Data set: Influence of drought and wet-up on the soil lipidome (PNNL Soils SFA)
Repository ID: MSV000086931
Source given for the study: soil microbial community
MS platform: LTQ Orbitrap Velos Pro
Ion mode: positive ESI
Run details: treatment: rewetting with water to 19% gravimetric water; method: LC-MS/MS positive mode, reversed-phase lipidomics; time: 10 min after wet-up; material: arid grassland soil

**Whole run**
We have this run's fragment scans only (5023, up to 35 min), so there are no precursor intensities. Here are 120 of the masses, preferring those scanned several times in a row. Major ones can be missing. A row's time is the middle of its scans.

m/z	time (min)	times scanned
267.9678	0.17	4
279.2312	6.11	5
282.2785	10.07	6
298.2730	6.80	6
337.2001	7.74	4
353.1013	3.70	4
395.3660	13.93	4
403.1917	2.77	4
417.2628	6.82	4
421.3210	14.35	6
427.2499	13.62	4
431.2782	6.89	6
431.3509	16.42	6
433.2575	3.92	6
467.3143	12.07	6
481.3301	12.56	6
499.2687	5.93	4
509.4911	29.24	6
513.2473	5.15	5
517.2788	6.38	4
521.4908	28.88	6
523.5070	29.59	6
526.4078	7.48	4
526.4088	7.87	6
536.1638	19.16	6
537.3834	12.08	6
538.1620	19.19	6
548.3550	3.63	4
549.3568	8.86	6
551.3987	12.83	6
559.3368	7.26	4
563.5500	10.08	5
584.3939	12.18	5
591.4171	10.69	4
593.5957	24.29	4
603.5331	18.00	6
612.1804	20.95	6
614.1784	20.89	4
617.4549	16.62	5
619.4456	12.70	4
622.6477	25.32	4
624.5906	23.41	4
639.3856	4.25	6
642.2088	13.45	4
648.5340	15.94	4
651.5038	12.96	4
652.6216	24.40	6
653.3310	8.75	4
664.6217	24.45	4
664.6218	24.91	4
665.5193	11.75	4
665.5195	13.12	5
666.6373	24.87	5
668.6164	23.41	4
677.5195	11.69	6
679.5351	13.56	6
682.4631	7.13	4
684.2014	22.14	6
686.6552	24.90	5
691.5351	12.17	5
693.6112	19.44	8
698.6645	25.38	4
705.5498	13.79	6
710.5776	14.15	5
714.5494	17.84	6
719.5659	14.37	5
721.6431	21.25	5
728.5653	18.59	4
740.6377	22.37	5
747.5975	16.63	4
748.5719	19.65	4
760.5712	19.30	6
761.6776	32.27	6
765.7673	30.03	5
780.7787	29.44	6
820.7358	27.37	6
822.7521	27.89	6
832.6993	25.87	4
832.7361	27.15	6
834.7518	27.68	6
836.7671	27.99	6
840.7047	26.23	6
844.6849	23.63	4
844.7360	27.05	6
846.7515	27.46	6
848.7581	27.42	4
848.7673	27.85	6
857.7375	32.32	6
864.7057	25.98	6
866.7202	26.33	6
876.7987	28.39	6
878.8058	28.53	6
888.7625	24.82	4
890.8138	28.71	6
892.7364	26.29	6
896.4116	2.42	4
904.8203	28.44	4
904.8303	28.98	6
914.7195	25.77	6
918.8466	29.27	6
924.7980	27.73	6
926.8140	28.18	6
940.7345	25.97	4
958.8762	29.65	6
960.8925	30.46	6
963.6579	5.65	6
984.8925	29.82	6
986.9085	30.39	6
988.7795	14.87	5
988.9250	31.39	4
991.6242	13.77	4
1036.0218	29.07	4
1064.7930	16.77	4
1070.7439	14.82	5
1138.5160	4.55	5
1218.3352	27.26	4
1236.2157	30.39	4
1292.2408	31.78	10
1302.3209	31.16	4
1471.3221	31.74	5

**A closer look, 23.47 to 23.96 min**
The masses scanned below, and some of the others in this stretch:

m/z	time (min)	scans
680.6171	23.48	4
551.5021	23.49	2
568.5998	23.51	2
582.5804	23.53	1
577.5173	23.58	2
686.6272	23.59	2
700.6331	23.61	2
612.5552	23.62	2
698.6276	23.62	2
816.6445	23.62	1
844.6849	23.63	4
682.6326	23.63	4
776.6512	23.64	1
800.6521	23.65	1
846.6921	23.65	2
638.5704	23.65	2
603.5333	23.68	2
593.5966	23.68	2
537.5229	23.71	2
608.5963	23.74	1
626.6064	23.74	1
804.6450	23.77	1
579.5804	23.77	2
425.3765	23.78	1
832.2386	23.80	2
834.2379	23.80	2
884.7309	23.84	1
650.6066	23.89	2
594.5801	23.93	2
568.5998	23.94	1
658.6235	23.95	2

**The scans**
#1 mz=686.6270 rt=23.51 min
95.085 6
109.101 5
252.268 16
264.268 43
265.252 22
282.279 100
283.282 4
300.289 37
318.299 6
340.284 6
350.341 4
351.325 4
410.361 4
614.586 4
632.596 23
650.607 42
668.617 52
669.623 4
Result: A weak lead: Cer 41:0;O5, C41H83NO6, [M+H]+.
Annotated peaks:
  95.085 C7H11+
  109.101 C8H13+
  252.268 C17H34N+
  264.268 C18H34N+
  265.252 C18H33O+
  282.279 C18H36NO+
  300.289 C18H38NO2+
  318.299 C18H40NO3+
  340.284 C20H38NO3+
  350.341 C23H44NO+
  632.596 C41H78NO3+ loss of 3 H2O
  650.607 C41H80NO4+ loss of 2 H2O
  668.617 C41H82NO5+ loss of H2O

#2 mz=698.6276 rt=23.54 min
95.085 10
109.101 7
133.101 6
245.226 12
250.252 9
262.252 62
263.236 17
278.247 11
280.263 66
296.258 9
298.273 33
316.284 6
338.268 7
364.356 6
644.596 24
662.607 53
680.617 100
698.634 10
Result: C42H84NO6+; most likely C42H83NO6 as [M+H]+. No structure assigned. Likely class: Sphingolipids.
Annotated peaks:
  95.085 C7H11+
  109.101 C8H13+
  133.101 C10H13+
  245.226 C18H29+
  250.252 C17H32N+
  262.252 C18H32N+
  263.236 C18H31O+
  278.247 C18H32NO+
  280.263 C18H34NO+
  296.258 C18H34NO2+
  298.273 C18H36NO2+
  316.284 C18H38NO3+
  338.268 C20H36NO3+
  364.356 C24H46NO+
  644.596 C42H78NO3+ loss of 3 H2O
  662.607 C42H80NO4+ loss of 2 H2O
  680.617 C42H82NO5+ loss of H2O
  698.634 C42H84NO6+ precursor

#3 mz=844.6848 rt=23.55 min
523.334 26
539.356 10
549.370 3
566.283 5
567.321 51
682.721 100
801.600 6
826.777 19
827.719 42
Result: Composition C48H94NO10+; not identified further. This scan alone may not settle the call.

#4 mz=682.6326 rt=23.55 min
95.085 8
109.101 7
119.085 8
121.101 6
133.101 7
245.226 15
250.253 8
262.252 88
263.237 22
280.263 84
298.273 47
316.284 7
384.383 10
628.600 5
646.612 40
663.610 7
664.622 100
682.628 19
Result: C42H84NO5+; most likely C42H83NO5 as [M+H]+. No structure assigned. Likely class: Sphingolipids.
Annotated peaks:
  95.085 C7H11+
  109.101 C8H13+
  119.085 C9H11+
  121.101 C9H13+
  133.101 C10H13+
  245.226 C18H29+
  250.253 C17H32N+
  262.252 C18H32N+
  263.237 C18H31O+
  280.263 C18H34NO+
  298.273 C18H36NO2+
  316.284 C18H38NO3+
  384.383 C24H50NO2+
  628.600 C42H78NO2+ loss of 3 H2O
  646.612 C42H80NO3+ loss of 2 H2O
  664.622 C42H82NO4+ loss of H2O
  682.628 C42H84NO5+ precursor

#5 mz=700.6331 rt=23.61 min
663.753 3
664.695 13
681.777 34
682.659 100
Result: Composition C42H84NO6+; not identified further. The selected precursor is its M+2 isotope peak.

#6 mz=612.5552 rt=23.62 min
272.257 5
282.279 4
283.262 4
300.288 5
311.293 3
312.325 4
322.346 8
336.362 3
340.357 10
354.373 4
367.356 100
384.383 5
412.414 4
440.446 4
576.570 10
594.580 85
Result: Likely inorganic or metal-containing ion. This scan alone may not settle the call.

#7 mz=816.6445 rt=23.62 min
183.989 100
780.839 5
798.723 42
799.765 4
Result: Tentative composition C46H91NO8P+. This scan alone may not settle the call.

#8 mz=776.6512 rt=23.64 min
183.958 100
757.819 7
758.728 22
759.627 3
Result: Tentative composition C44H91NO7P+. This scan alone may not settle the call. Much of the strong signal is not assigned to this ion.

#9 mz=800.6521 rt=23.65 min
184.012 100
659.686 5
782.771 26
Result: Tentative composition C46H91NO7P+. This scan alone may not settle the call.

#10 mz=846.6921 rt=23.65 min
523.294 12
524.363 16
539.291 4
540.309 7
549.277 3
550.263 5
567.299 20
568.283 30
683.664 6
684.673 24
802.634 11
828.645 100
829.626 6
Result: Tentative composition C48H94NO10+. The selected precursor is its M+2 isotope peak.

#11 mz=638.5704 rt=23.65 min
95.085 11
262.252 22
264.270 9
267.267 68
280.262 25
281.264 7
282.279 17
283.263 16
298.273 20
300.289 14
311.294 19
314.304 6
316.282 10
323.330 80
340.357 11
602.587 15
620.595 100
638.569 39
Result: Tentative composition C39H76NO5+.
Annotated peaks:
  95.085 C7H11+
  262.252 C18H32N+
  267.267 C18H35O+
  280.262 C18H34NO+
  282.279 C18H36NO+
  283.263 C18H35O2+
  298.273 C18H36NO2+
  300.289 C18H38NO2+
  311.294 C20H39O2+
  314.304 C19H40NO2+
  316.282 C18H38NO3+
  323.330 C22H43O+
  340.357 C22H46NO+
  638.569 C39H76NO5+ precursor

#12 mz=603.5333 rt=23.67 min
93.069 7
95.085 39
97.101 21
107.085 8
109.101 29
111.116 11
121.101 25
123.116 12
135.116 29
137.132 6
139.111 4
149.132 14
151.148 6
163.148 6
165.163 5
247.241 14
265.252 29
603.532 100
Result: C39H71O4+; most likely C39H72O5 as [M+H-H2O]+. No structure assigned. Likely class: Glycerolipids.
Annotated peaks:
  93.069 C7H9+
  95.085 C7H11+
  97.101 C7H13+
  107.085 C8H11+
  109.101 C8H13+
  111.116 C8H15+
  121.101 C9H13+
  123.116 C9H15+
  135.116 C10H15+
  137.132 C10H17+
  139.111 C9H15O+
  149.132 C11H17+
  151.148 C11H19+
  163.148 C12H19+
  165.163 C12H21+
  247.241 C18H31+
  265.252 C18H33O+
  603.532 C39H71O4+ precursor

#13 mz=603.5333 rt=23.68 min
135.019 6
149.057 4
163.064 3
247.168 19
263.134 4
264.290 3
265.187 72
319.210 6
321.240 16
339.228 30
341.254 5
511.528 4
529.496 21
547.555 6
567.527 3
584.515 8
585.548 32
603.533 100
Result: Composition C39H71O4+; not identified further. This scan alone may not settle the call.

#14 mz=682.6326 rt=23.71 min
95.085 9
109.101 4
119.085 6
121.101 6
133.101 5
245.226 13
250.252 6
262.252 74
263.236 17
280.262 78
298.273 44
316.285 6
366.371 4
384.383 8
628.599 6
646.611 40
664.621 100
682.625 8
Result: C42H84NO5+; most likely C42H83NO5 as [M+H]+. No structure assigned. Likely class: Sphingolipids.
Annotated peaks:
  95.085 C7H11+
  109.101 C8H13+
  119.085 C9H11+
  121.101 C9H13+
  133.101 C10H13+
  245.226 C18H29+
  250.252 C17H32N+
  262.252 C18H32N+
  263.236 C18H31O+
  280.262 C18H34NO+
  298.273 C18H36NO2+
  316.285 C18H38NO3+
  384.383 C24H50NO2+
  628.599 C42H78NO2+ loss of 3 H2O
  646.611 C42H80NO3+ loss of 2 H2O
  664.621 C42H82NO4+ loss of H2O
  682.625 C42H84NO5+ precursor

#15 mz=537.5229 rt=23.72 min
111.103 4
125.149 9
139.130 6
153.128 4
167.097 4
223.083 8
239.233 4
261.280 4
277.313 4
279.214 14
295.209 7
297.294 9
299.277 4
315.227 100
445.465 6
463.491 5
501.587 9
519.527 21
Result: Tentative composition C35H69O3+. This scan alone may not settle the call. Much of the strong signal is not assigned to this ion.

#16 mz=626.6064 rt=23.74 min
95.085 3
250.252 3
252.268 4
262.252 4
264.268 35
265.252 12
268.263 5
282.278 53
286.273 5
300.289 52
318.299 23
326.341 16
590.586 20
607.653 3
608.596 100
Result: A weak lead: Cer 39:0;O3, C39H79NO4, [M+H]+.
Annotated peaks:
  262.252 C18H32N+
  264.268 C18H34N+
  265.252 C18H33O+
  268.263 C17H34NO+
  282.278 C18H36NO+
  286.273 C17H36NO2+
  300.289 C18H38NO2+
  318.299 C18H40NO3+
  326.341 C21H44NO+
  590.586 C39H76NO2+ loss of 2 H2O
  608.596 C39H78NO3+ loss of H2O

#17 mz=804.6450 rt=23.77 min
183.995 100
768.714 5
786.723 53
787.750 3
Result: Tentative composition C45H91NO8P+.

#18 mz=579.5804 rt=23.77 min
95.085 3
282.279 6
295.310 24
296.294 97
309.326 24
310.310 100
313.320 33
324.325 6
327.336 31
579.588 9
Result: Likely N-[2-(heptadecanoylamino)ethyl]octadecanamide, CCCCCCCCCCCCCCCCCC(=O)NCCNC(=O)CCCCCCCCCCCCCCCC or a close isomer (C37H74N2O2, [M+H]+). Likely class: Fatty Acyls.
Annotated peaks:
  282.279 C18H36NO+
  295.310 C19H39N2+
  296.294 C19H38NO+
  309.326 C20H41N2+
  310.310 C20H40NO+
  313.320 C19H41N2O+
  324.325 C21H42NO+
  327.336 C20H43N2O+
  579.588 C37H75N2O2+ precursor

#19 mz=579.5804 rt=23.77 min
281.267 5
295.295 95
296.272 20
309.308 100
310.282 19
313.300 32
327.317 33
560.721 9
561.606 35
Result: Composition C37H75N2O2+; not identified further. This scan alone may not settle the call. Much of the strong signal is not assigned to this ion.

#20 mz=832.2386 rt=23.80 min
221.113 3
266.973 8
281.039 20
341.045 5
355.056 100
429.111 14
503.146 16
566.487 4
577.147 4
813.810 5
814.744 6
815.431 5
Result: Likely siloxane background ion. This scan alone may not settle the call.

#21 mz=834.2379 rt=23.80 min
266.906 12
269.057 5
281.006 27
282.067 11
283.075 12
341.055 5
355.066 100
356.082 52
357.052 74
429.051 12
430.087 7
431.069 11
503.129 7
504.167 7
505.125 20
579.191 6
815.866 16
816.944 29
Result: Likely siloxane background ion. This scan alone may not settle the call.

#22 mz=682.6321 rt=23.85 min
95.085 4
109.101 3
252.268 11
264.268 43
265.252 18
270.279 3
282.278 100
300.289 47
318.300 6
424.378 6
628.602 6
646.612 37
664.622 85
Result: A weak lead: Cer 42:1;O4, C42H83NO5, [M+H]+.
Annotated peaks:
  252.268 C17H34N+
  264.268 C18H34N+
  265.252 C18H33O+
  282.278 C18H36NO+
  300.289 C18H38NO2+
  318.300 C18H40NO3+
  424.378 C26H50NO3+
  628.602 C42H78NO2+ loss of 3 H2O
  646.612 C42H80NO3+ loss of 2 H2O
  664.622 C42H82NO4+ loss of H2O

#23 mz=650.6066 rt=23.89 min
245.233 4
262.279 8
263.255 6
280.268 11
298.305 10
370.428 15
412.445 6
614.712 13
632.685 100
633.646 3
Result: Composition C41H80NO4+; not identified further. This scan alone may not settle the call. Much of the strong signal is not assigned to this ion.

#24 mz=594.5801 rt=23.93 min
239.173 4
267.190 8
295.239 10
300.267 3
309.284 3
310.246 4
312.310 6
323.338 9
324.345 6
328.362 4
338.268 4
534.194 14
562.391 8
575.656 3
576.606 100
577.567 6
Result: Tentative composition C38H76NO3+. This scan alone may not settle the call.

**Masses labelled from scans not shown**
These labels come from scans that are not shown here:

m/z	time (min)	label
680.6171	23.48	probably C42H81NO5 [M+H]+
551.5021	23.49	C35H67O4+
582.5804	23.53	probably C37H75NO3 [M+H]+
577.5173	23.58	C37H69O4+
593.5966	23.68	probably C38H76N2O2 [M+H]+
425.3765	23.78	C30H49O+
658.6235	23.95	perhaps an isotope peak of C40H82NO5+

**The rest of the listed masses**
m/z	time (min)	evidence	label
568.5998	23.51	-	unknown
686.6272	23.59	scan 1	tentatively Cer 41:0;O5, C41H83NO6 [M+H]+
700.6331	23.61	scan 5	perhaps an isotope peak of C42H84NO6+
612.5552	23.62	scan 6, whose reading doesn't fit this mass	unknown
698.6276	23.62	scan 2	probably C42H83NO6 [M+H]+
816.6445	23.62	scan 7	tentatively C46H91NO8P+
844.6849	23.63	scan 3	probably C48H94NO10+
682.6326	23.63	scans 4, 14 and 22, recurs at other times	tentatively Cer 42:1;O4, C42H83NO5 [M+H]+ (perhaps background, or a peak's tail)
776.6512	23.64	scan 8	tentatively C44H91NO7P+ (the spectrum may be mixed)
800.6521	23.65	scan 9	tentatively C46H91NO7P+
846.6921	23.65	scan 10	perhaps an isotope peak of C48H94NO10+
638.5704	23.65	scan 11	tentatively C39H76NO5+
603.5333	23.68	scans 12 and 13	probably C39H72O5 [M+H-H2O]+
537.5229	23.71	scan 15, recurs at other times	tentatively C35H69O3+ (the spectrum may be mixed) (perhaps background, or a peak's tail)
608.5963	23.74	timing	probably [M+H-H2O]+ of the molecule that gives 626.6064 (tentatively Cer 39:0;O3)
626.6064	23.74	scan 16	tentatively Cer 39:0;O3, C39H79NO4 [M+H]+
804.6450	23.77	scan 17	tentatively C45H91NO8P+
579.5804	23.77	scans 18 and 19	likely N-[2-(heptadecanoylamino)ethyl]octadecanamide or an isomer, C37H74N2O2 [M+H]+, usually a lab contaminant
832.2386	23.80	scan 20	probably a siloxane background ion
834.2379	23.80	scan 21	probably a siloxane background ion
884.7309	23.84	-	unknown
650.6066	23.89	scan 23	probably C41H80NO4+ (the spectrum may be mixed)
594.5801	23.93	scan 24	tentatively C38H76NO3+
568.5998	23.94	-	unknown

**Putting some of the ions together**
- At 23.74 min, 2 masses probably come from one molecule, tentatively Cer 39:0;O3 (C39H79NO4): 626.6064 [M+H]+ and 608.5963 [M+H-H2O]+.